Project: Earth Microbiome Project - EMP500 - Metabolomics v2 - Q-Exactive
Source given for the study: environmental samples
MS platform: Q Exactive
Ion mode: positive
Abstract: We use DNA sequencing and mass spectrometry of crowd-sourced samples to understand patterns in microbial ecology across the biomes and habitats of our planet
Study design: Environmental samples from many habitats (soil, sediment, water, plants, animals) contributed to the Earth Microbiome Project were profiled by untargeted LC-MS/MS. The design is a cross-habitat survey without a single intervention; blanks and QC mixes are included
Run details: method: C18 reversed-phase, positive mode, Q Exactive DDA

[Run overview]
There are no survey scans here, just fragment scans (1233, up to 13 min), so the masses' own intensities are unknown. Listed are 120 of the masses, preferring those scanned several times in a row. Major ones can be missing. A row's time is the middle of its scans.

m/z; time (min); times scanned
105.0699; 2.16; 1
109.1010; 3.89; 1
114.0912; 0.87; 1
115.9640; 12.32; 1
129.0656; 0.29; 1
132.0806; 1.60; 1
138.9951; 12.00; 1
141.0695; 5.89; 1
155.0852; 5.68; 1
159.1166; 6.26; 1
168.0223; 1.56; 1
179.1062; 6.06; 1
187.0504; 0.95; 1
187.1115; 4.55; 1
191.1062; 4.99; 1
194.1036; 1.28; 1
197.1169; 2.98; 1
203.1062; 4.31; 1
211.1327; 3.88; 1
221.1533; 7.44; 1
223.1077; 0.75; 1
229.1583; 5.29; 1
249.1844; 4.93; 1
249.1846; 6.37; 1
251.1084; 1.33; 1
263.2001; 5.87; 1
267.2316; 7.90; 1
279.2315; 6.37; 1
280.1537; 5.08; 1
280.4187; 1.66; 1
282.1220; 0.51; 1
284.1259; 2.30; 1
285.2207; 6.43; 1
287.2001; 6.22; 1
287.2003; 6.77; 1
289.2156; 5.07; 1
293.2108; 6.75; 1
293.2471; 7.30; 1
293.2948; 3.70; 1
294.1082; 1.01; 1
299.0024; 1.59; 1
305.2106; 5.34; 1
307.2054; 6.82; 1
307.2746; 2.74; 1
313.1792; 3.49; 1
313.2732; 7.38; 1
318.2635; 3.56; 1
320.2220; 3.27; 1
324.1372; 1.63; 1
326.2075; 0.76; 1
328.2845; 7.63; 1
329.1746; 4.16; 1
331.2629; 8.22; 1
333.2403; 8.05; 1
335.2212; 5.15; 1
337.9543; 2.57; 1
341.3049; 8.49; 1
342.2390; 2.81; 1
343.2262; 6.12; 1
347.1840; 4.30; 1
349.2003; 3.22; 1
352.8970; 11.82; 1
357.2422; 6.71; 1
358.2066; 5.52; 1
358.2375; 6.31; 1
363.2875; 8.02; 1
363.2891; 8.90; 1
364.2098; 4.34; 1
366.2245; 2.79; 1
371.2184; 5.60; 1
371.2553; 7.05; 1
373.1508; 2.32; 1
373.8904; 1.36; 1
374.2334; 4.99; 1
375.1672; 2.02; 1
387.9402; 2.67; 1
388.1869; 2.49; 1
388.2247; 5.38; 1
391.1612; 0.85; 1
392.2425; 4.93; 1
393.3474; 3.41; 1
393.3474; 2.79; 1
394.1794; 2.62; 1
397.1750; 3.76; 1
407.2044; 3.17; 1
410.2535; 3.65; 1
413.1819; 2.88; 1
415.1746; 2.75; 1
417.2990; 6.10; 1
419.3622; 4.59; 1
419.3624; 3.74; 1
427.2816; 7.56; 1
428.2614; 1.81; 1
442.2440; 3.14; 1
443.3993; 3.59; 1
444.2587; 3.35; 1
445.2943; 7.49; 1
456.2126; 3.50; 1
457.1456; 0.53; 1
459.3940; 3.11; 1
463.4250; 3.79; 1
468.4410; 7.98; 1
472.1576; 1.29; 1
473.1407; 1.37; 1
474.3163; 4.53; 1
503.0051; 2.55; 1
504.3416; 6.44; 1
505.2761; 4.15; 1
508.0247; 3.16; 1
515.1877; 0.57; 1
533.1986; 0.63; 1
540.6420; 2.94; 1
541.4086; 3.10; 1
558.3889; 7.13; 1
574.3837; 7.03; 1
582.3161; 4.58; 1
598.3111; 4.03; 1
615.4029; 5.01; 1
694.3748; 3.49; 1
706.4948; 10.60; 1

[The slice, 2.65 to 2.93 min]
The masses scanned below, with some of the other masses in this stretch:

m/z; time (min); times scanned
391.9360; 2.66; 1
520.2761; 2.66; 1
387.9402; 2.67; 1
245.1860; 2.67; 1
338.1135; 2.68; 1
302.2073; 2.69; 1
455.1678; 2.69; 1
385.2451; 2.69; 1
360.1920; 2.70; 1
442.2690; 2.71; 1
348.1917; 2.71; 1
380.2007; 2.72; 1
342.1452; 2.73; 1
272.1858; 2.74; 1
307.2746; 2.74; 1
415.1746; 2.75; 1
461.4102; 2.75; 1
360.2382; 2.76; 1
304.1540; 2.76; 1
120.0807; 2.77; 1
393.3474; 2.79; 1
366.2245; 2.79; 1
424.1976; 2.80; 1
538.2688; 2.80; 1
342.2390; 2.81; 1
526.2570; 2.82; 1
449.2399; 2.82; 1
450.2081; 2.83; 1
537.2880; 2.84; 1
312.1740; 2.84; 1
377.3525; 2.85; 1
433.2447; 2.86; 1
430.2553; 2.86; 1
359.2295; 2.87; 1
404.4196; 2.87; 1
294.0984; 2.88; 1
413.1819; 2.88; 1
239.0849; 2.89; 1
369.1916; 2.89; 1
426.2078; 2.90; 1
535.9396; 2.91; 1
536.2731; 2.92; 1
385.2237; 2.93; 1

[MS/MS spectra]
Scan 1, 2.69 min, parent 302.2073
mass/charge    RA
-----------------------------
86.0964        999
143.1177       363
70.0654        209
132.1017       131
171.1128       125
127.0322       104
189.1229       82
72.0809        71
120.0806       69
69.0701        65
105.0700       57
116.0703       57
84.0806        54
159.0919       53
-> C14H28N3O4+; most likely C14H27N3O4 as [M+H]+. No structure assigned.
Fragment ions:
- 69.0701 C5H9+
- 70.0654 C4H8N+
- 72.0809 C4H10N+
- 84.0806 C5H10N+
- 86.0964 C5H12N+
- 105.0700 C8H9+
- 116.0703 C5H10NO2+
- 120.0806 C8H10N+
- 132.1017 C6H14NO2+
- 143.1177 C7H15N2O+
- 159.0919 C10H11N2+
- 171.1128 C8H15N2O2+
- 189.1229 C8H17N2O3+

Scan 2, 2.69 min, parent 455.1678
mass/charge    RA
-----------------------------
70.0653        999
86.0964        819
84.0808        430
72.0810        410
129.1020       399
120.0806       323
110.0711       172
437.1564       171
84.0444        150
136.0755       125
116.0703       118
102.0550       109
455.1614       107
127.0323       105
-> Precursor loses H2O to 437.1564. Small ions: 136.0755 C8H10NO+, 129.1020 C6H13N2O+, 120.0806 C8H10N+, 116.0703 C5H10NO2+, 110.0711 C5H8N3+, 102.0550 C4H8NO2+, 86.0964 C5H12N+, 84.0808 C5H10N+, 84.0444 C4H6NO+, 72.0810 C4H10N+, 70.0653 C4H8N+. Often a marker: 120.0806 (phenylalanine immonium), 110.0711 (histidine immonium), 86.0964 (leucine or isoleucine immonium); isomers are possible. Tentative formulas, best first: C21H23N6O6+, score 0.26. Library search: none.

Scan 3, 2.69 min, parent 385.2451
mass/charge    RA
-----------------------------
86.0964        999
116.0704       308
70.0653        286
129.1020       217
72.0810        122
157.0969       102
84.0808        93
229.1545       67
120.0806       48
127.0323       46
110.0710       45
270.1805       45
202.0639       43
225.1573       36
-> C18H33N4O5+; most likely C18H32N4O5 as [M+H]+. No structure assigned.
Fragment ions:
- 70.0653 C4H8N+
- 72.0810 C4H10N+
- 84.0808 C5H10N+
- 86.0964 C5H12N+
- 110.0710 C5H8N3+
- 116.0704 C5H10NO2+
- 120.0806 C8H10N+
- 129.1020 C6H13N2O+
- 157.0969 C7H13N2O2+
- 202.0639 C15H8N+
- 229.1545 C11H21N2O3+
- 270.1805 C13H24N3O3+

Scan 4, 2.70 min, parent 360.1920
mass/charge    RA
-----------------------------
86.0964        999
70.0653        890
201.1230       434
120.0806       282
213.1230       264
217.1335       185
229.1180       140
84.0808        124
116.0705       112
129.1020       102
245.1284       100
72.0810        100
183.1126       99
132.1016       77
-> Likely Phe-Pro-Pro, NC(Cc1ccccc1)C(=O)N1CCCC1C(=O)N1CCCC1C(=O)O or a close isomer (C19H25N3O4, [M+H]+). Class: Polypeptides.
Fragment ions:
- 70.0653 C4H8N+
- 72.0810 C4H10N+
- 84.0808 C5H10N+
- 86.0964 C5H12N+
- 116.0705 C5H10NO2+
- 120.0806 C8H10N+
- 129.1020 C6H13N2O+
- 132.1016 C6H14NO2+
- 183.1126 C9H15N2O2+
- 201.1230 C9H17N2O3+
- 213.1230 C10H17N2O3+
- 217.1335 C13H17N2O+
- 229.1180 C10H17N2O4+
- 245.1284 C14H17N2O2+

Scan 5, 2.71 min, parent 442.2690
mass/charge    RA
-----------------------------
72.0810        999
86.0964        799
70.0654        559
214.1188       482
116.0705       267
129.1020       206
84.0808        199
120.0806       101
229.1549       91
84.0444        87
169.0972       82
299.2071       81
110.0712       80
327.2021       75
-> Small ions: 169.0972 C8H13N2O2+, 129.1020 C6H13N2O+, 120.0806 C8H10N+, 116.0705 C5H10NO2+, 110.0712 C5H8N3+, 86.0964 C5H12N+, 84.0808 C5H10N+, 84.0444 C4H6NO+, 72.0810 C4H10N+, 70.0654 C4H8N+. Often a marker: 86.0964 (leucine or isoleucine immonium), 84.0808 (lysine or pipecolate immonium), 70.0654 (proline immonium); isomers are possible. Tentative formulas, best first: C25H36N3O4+, score 0.19. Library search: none.

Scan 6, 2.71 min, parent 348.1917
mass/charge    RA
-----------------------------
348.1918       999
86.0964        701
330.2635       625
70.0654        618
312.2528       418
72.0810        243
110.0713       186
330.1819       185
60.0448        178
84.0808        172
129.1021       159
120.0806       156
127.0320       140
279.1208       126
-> Tentative composition C18H26N3O4+.
Fragment ions:
- 60.0448 C2H6NO+
- 70.0654 C4H8N+
- 72.0810 C4H10N+
- 84.0808 C5H10N+
- 86.0964 C5H12N+
- 110.0713 C5H8N3+
- 120.0806 C8H10N+
- 129.1021 C6H13N2O+
- 279.1208 C13H17N3O4+•
- 330.1819 C18H24N3O3+ loss of H2O
- 348.1918 precursor

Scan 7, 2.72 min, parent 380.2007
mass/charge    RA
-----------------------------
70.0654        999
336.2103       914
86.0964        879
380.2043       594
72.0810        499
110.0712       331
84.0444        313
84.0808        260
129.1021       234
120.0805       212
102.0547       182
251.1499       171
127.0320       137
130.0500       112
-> Precursor loses CO2 to 336.2103. Small ions: 130.0500 C5H8NO3+, 129.1021 C6H13N2O+, 120.0805 C8H10N+, 110.0712 C5H8N3+, 102.0547 C4H8NO2+, 86.0964 C5H12N+, 84.0808 C5H10N+, 84.0444 C4H6NO+, 72.0810 C4H10N+, 70.0654 C4H8N+. Often a marker: 120.0805 (phenylalanine immonium), 110.0712 (histidine immonium), 86.0964 (leucine or isoleucine immonium); isomers are possible. No confident formula. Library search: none.

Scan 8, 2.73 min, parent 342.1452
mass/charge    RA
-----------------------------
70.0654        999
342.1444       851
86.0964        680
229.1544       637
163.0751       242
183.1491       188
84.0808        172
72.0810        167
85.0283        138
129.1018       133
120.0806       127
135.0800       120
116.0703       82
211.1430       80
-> Small ions: 135.0800 C9H11O+, 129.1018 C6H13N2O+, 120.0806 C8H10N+, 116.0703 C5H10NO2+, 86.0964 C5H12N+, 85.0283 C4H5O2+, 84.0808 C5H10N+, 72.0810 C4H10N+, 70.0654 C4H8N+. Often a marker: 86.0964 (leucine or isoleucine immonium), 84.0808 (lysine or pipecolate immonium), 70.0654 (proline immonium); isomers are possible. Tentative formulas, best first: C13H25N3NaO4S+, score 0.18. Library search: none.

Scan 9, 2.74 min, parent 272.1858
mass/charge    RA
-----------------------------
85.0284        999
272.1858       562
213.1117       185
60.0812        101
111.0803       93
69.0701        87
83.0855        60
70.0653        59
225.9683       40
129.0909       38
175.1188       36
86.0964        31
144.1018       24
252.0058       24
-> [M+H]+ of CAR 7:1, C14H25NO4 (rule-based lipid annotation). Double-bond position and branching are not determined.
Fragment ions:
- 60.0812 C3H10N+
- 69.0701 C5H9+
- 70.0653 C4H8N+
- 83.0855 C6H11+
- 85.0284 C4H5O2+
- 111.0803 C7H11O+
- 213.1117 C11H17O4+ loss of C3H9N
- 272.1858 precursor

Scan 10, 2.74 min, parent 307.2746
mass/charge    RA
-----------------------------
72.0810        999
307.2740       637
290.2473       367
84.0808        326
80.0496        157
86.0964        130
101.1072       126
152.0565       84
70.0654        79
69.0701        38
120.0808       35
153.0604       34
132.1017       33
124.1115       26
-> C19H35N2O+; most likely C19H34N2O as [M+H]+. No structure assigned.
Fragment ions:
- 70.0654 C4H8N+
- 72.0810 C4H10N+
- 80.0496 C5H6N+
- 84.0808 C5H10N+
- 86.0964 C5H12N+
- 101.1072 C5H13N2+
- 290.2473 C19H32NO+ loss of NH3
- 307.2740 precursor
Structure candidates for C19H34N2O [M+H]+, most likely first:
- 0.12 CC(C)=CCCC(C)=CCCC(C)=CC(=O)NCCCCN (in silico)
- 0.88 none of these

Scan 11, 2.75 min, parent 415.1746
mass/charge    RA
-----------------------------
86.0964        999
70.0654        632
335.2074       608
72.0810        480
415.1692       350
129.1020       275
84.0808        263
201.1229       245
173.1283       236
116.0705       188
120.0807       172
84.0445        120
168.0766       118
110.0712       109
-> Precursor loses HPO3 to 335.2074. Small ions: 173.1283 C8H17N2O2+, 168.0766 C7H10N3O2+, 129.1020 C6H13N2O+, 120.0807 C8H10N+, 116.0705 C5H10NO2+, 110.0712 C5H8N3+, 86.0964 C5H12N+, 84.0808 C5H10N+, 84.0445 C4H6NO+, 72.0810 C4H10N+, 70.0654 C4H8N+. Often a marker: 120.0807 (phenylalanine immonium), 84.0808 (lysine or pipecolate immonium), 70.0654 (proline immonium); isomers are possible. No confident formula. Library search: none.

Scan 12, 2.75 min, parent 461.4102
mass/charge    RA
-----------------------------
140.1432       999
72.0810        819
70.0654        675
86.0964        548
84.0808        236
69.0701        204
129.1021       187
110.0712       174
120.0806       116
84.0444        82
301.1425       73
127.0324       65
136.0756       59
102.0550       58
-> Tentative formulas, best first: C29H53N2O2+, score 0.57. If right, neutral C29H52N2O2, [M+H]+. Under C29H53N2O2+: assigned product ions: 140.1432 C9H18N+, 136.0756 C8H10NO+, 129.1021 C6H13N2O+, 120.0806 C8H10N+, 102.0550 C4H8NO2+, 86.0964 C5H12N+, 84.0808 C5H10N+, 84.0444 C4H6NO+, 72.0810 C4H10N+, 70.0654 C4H8N+, 69.0701 C5H9+. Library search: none.

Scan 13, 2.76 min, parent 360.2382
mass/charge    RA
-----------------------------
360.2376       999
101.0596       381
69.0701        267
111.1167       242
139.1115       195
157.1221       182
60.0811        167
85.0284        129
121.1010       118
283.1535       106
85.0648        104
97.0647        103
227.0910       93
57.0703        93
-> Tentative composition C18H34NO6+. Another ion of the same compound would help confirm this.
Fragment ions:
- 57.0703 C4H9+
- 60.0811 C3H10N+
- 69.0701 C5H9+
- 85.0284 C4H5O2+
- 85.0648 C5H9O+
- 97.0647 C6H9O+
- 101.0596 C5H9O2+
- 111.1167 C8H15+
- 121.1010 C9H13+
- 139.1115 C9H15O+
- 157.1221 C9H17O2+
- 283.1535 C15H23O5+
- 360.2376 precursor

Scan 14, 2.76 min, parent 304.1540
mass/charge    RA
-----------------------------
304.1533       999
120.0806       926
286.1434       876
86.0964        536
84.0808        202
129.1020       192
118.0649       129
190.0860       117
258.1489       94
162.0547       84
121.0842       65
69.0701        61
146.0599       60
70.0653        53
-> Composition C17H22NO4+; not identified further.
Fragment ions:
- 69.0701 C5H9+
- 70.0653 C4H8N+
- 84.0808 C5H10N+
- 86.0964 C5H12N+
- 118.0649 C8H8N+
- 120.0806 C8H10N+
- 146.0599 C9H8NO+
- 162.0547 C9H8NO2+
- 190.0860 C11H12NO2+
- 258.1489 C16H20NO2+ loss of CH2O2
- 286.1434 C17H20NO3+ loss of H2O
- 304.1533 precursor

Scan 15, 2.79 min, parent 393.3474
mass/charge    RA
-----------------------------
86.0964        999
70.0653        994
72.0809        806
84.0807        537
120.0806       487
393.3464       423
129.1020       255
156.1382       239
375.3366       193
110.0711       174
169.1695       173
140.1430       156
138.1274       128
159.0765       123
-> Formula only (level 4): ion C24H45N2O2+; adduct uncertain.
Fragment ions:
- 70.0653 C4H8N+
- 72.0809 C4H10N+
- 84.0807 C5H10N+
- 86.0964 C5H12N+
- 120.0806 C8H10N+
- 129.1020 C6H13N2O+
- 138.1274 C9H16N+
- 140.1430 C9H18N+
- 156.1382 C9H18NO+
- 169.1695 C10H21N2+
- 375.3366 C24H43N2O+ loss of H2O
- 393.3464 precursor

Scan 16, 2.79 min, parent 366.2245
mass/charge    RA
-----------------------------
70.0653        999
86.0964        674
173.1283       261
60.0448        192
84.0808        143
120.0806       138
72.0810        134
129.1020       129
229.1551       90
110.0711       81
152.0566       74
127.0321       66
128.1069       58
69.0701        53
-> Tentative composition C18H33NNaO5+. Another ion of the same compound would help confirm this.
Fragment ions:
- 60.0448 C2H6NO+
- 69.0701 C5H9+
- 70.0653 C4H8N+
- 72.0810 C4H10N+
- 84.0808 C5H10N+
- 86.0964 C5H12N+
- 120.0806 C8H10N+
- 128.1069 C7H14NO+
- 229.1551 C14H22NaO+

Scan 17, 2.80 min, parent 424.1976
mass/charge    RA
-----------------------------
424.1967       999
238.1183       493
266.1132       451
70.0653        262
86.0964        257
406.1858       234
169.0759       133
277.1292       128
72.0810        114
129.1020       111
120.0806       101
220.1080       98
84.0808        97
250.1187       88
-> Tentative composition C22H26N5O4+.
Fragment ions:
- 70.0653 C4H8N+
- 72.0810 C4H10N+
- 84.0808 C5H10N+
- 86.0964 C5H12N+
- 120.0806 C8H10N+
- 129.1020 C6H13N2O+
- 169.0759 C11H9N2+
- 220.1080 C11H14N3O2+
- 238.1183 C11H16N3O3+
- 250.1187 C12H16N3O3+
- 266.1132 C12H16N3O4+
- 277.1292 C13H17N4O3+
- 406.1858 C22H24N5O3+ loss of H2O
- 424.1967 precursor

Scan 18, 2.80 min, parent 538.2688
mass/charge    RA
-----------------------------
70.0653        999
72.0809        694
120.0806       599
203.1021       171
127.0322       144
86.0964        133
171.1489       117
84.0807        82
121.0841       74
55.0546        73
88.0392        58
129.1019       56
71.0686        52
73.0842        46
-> Small ions: 171.1489 C9H19N2O+, 129.1019 C6H13N2O+, 120.0806 C8H10N+, 88.0392 C3H6NO2+, 86.0964 C5H12N+, 84.0807 C5H10N+, 72.0809 C4H10N+, 70.0653 C4H8N+, 55.0546 C4H7+. Often a marker: 120.0806 (phenylalanine immonium), 70.0653 (proline immonium); isomers are possible. Tentative formulas, best first: C33H36N3O4+, score 0.11. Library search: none.

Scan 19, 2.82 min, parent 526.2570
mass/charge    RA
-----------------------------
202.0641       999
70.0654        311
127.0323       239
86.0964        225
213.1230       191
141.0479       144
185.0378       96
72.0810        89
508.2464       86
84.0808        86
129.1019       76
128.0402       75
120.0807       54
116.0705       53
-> Tentative formulas, best first: C25H40N3O7S+, score 0.58. If right, neutral C25H39N3O7S, [M+H]+. Under C25H40N3O7S+: assigned ions: 508.2464 C25H38N3O6S+, 213.1230 C10H17N2O3+, 141.0479 C6H9N2S+, 129.1019 C6H13N2O+, 127.0323 C5H7N2S+, 120.0807 C8H10N+, 116.0705 C5H10NO2+, 86.0964 C5H12N+, 84.0808 C5H10N+, 72.0810 C4H10N+, 70.0654 C4H8N+. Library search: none.

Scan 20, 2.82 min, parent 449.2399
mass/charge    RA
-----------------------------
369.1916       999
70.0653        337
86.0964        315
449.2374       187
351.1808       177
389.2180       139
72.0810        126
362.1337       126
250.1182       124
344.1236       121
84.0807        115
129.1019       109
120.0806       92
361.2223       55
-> Precursor loses C2H4O2 to 389.2180. Small ions: 129.1019 C6H13N2O+, 120.0806 C8H10N+, 86.0964 C5H12N+, 84.0807 C5H10N+, 72.0810 C4H10N+, 70.0653 C4H8N+. Often a marker: 86.0964 (leucine or isoleucine immonium), 70.0653 (proline immonium); isomers are possible. Tentative formulas, best first: C22H33N4O6+, score 0.10. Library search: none.

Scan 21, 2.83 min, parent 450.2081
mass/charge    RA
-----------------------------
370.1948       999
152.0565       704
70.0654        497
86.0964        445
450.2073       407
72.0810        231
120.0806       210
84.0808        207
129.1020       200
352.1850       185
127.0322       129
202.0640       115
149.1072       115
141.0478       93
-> Small ions: 149.1072 C9H13N2+, 129.1020 C6H13N2O+, 120.0806 C8H10N+, 86.0964 C5H12N+, 84.0808 C5H10N+, 72.0810 C4H10N+, 70.0654 C4H8N+. Often a marker: 120.0806 (phenylalanine immonium), 84.0808 (lysine or pipecolate immonium), 70.0654 (proline immonium); isomers are possible. No confident formula. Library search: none.

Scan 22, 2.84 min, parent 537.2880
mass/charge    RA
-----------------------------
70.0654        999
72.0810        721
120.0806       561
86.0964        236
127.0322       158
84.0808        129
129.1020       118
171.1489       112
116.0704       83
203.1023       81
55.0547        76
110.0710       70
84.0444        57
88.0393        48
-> Small ions: 171.1489 C9H19N2O+, 129.1020 C6H13N2O+, 120.0806 C8H10N+, 116.0704 C5H10NO2+, 110.0710 C5H8N3+, 86.0964 C5H12N+, 84.0808 C5H10N+, 84.0444 C4H6NO+, 72.0810 C4H10N+, 70.0654 C4H8N+, 55.0547 C4H7+. Often a marker: 120.0806 (phenylalanine immonium), 86.0964 (leucine or isoleucine immonium), 70.0654 (proline immonium); isomers are possible. No confident formula. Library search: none.

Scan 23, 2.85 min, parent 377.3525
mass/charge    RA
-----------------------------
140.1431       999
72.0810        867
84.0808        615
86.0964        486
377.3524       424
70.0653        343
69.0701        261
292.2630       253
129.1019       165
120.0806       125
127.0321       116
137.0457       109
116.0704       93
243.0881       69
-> C24H45N2O+; most likely C24H44N2O as [M+H]+. No structure assigned. A better scan would help confirm this.
Fragment ions:
- 69.0701 C5H9+
- 70.0653 C4H8N+
- 72.0810 C4H10N+
- 84.0808 C5H10N+
- 86.0964 C5H12N+
- 120.0806 C8H10N+
- 129.1019 C6H13N2O+
- 140.1431 C9H18N+
- 292.2630 C19H34NO+ loss of C5H11N
- 377.3524 precursor

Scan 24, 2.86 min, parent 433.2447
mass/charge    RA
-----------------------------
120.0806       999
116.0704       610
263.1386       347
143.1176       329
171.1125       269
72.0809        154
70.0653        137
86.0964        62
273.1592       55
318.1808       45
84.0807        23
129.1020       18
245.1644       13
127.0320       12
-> C22H33N4O5+; most likely C22H32N4O5 as [M+H]+. No structure assigned.
Fragment ions:
- 70.0653 C4H8N+
- 72.0809 C4H10N+
- 86.0964 C5H12N+
- 116.0704 C5H10NO2+
- 120.0806 C8H10N+
- 143.1176 C7H15N2O+
- 171.1125 C8H15N2O2+
- 263.1386 C14H19N2O3+
- 273.1592 C16H21N2O2+
- 318.1808 C17H24N3O3+
Structure candidates for C22H32N4O5 [M+H]+, most likely first:
- 0.14 CC(N)C(=O)NC(C(=O)NC(Cc1ccccc1)C(=O)N1CCCC1C(=O)O)C(C)C (in silico)
- 0.86 none of these

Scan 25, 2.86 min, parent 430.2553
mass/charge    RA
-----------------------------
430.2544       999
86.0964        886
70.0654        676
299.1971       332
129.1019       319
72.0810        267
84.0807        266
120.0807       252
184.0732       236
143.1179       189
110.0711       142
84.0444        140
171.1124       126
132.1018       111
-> Small ions: 171.1124 C8H15N2O2+, 143.1179 C7H15N2O+, 132.1018 C6H14NO2+, 129.1019 C6H13N2O+, 120.0807 C8H10N+, 110.0711 C5H8N3+, 86.0964 C5H12N+, 84.0807 C5H10N+, 84.0444 C4H6NO+, 72.0810 C4H10N+, 70.0654 C4H8N+. Often a marker: 120.0807 (phenylalanine immonium), 110.0711 (histidine immonium), 84.0807 (lysine or pipecolate immonium); isomers are possible. No confident formula. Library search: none.

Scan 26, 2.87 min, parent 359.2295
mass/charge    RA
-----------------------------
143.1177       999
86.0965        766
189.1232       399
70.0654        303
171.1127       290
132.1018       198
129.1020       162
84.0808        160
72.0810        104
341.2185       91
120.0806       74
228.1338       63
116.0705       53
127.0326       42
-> C16H31N4O5+; most likely C16H30N4O5 as [M+H]+. No structure assigned. Class: Polypeptides.
Fragment ions:
- 70.0654 C4H8N+
- 72.0810 C4H10N+
- 84.0808 C5H10N+
- 86.0965 C5H12N+
- 116.0705 C5H10NO2+
- 120.0806 C8H10N+
- 129.1020 C6H13N2O+
- 132.1018 C6H14NO2+
- 143.1177 C7H15N2O+
- 171.1127 C8H15N2O2+
- 189.1232 C8H17N2O3+
- 228.1338 C10H18N3O3+
- 341.2185 C16H29N4O4+ loss of H2O

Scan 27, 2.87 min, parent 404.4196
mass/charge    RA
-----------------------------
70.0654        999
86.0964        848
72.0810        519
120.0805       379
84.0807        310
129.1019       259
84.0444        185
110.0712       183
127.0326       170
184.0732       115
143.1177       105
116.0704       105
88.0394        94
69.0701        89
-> Small ions: 143.1177 C7H15N2O+, 129.1019 C6H13N2O+, 120.0805 C8H10N+, 116.0704 C5H10NO2+, 110.0712 C5H8N3+, 88.0394 C3H6NO2+, 86.0964 C5H12N+, 84.0807 C5H10N+, 84.0444 C4H6NO+, 72.0810 C4H10N+, 70.0654 C4H8N+, 69.0701 C5H9+. Often a marker: 120.0805 (phenylalanine immonium), 110.0712 (histidine immonium), 84.0807 (lysine or pipecolate immonium); isomers are possible. No confident formula. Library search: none.

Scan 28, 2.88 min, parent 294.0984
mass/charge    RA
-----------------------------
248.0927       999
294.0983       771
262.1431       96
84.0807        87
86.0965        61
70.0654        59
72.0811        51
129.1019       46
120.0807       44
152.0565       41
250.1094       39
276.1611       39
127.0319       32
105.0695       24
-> Precursor loses CH2O2 to 248.0927. Small ions: 86.0965 C5H12N+, 84.0807 C5H10N+, 72.0811 C4H10N+, 70.0654 C4H8N+. No confident formula. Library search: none.

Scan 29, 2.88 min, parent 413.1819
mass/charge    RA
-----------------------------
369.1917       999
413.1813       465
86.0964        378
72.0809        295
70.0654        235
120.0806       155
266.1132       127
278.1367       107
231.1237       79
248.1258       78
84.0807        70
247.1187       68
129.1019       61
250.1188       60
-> Precursor loses CO2 to 369.1917. Tentative formulas, best first: C21H25N4O5+, score 0.56. If right, neutral C21H24N4O5, [M+H]+. Under C21H25N4O5+: assigned ions: 369.1917 C20H25N4O3+, 266.1132 C12H16N3O4+, 250.1188 C12H16N3O3+, 247.1187 C12H15N4O2+, 231.1237 C12H15N4O+, 129.1019 C6H13N2O+, 120.0806 C8H10N+, 86.0964 C5H12N+, 84.0807 C5H10N+, 72.0809 C4H10N+, 70.0654 C4H8N+. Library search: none.

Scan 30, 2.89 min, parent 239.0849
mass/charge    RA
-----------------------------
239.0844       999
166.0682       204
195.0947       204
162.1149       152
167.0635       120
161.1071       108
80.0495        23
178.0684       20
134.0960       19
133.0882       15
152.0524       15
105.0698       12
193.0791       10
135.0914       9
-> Composition C11H15N2O2S+; not identified further.
Fragment ions:
- 80.0495 C5H6N+
- 105.0698 C8H9+
- 134.0960 C9H12N+
- 135.0914 C8H11N2+
- 152.0524 C8H10NS+ loss of C3H5NO2
- 161.1071 C10H13N2+ loss of CH2O2S
- 162.1149 C10H14N2+•
- 166.0682 C9H12NS+ loss of C2H3NO2
- 167.0635 C8H11N2S+ loss of C3H4O2
- 178.0684 C10H12NS+ loss of CH3NO2
- 193.0791 C10H13N2S+ loss of CH2O2
- 195.0947 C10H15N2S+ loss of CO2
- 239.0844 precursor

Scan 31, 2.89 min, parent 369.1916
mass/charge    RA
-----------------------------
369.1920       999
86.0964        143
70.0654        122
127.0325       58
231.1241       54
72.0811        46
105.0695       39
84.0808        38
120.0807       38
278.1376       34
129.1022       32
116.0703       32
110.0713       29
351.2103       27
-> Small ions: 129.1022 C6H13N2O+, 120.0807 C8H10N+, 116.0703 C5H10NO2+, 110.0713 C5H8N3+, 105.0695 C8H9+, 86.0964 C5H12N+, 84.0808 C5H10N+, 72.0811 C4H10N+, 70.0654 C4H8N+. Often a marker: 120.0807 (phenylalanine immonium), 110.0713 (histidine immonium), 84.0808 (lysine or pipecolate immonium); isomers are possible. No confident formula. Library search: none.

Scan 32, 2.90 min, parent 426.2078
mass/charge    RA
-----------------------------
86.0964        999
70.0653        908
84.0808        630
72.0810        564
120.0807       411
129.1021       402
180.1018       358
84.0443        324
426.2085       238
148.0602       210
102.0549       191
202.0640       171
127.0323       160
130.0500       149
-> Tentative formulas, best first: C16H32N3O10+, score 0.67. Under C16H32N3O10+: fragment formulas: 202.0640 C15H8N+, 180.1018 C10H14NO2+, 148.0602 C5H10NO4+, 130.0500 C5H8NO3+, 129.1021 C6H13N2O+, 120.0807 C8H10N+, 102.0549 C4H8NO2+, 86.0964 C5H12N+, 84.0808 C5H10N+, 84.0443 C4H6NO+, 72.0810 C4H10N+, 70.0653 C4H8N+. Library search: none.

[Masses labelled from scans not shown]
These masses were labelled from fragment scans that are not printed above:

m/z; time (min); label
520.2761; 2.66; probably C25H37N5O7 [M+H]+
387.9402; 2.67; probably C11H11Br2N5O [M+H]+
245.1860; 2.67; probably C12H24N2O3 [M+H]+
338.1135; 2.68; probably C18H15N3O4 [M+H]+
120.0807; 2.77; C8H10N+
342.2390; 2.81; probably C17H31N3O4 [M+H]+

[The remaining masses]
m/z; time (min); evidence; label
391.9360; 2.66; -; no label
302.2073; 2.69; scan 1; probably C14H27N3O4 [M+H]+
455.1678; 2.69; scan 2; no label
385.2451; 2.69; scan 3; probably C18H32N4O5 [M+H]+
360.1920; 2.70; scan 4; likely Phe-Pro-Pro or an isomer, C19H25N3O4 [M+H]+
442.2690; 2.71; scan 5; no label
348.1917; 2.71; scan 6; tentatively C18H26N3O4+
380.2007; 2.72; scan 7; no label
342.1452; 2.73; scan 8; no label
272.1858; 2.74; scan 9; CAR 7:1, C14H25NO4 [M+H]+
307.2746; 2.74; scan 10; probably C19H34N2O [M+H]+
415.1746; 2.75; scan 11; no label
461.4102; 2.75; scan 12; no label
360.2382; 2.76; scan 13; tentatively C18H34NO6+
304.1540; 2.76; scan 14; C17H22NO4+
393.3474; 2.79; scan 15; C24H45N2O2+
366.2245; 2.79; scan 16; tentatively C18H33NNaO5+
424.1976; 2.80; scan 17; tentatively C22H26N5O4+
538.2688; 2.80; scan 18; no label
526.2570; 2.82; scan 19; no label
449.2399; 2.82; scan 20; no label
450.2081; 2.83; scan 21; no label
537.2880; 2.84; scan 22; no label
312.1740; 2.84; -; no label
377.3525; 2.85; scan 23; probably C24H44N2O [M+H]+
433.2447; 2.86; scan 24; probably C22H32N4O5 [M+H]+
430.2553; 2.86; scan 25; no label
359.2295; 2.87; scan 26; probably C16H30N4O5 [M+H]+
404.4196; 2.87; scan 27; no label
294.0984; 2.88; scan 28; no label
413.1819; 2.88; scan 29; no label
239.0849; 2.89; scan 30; C11H15N2O2S+
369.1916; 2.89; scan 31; no label
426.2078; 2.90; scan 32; no label
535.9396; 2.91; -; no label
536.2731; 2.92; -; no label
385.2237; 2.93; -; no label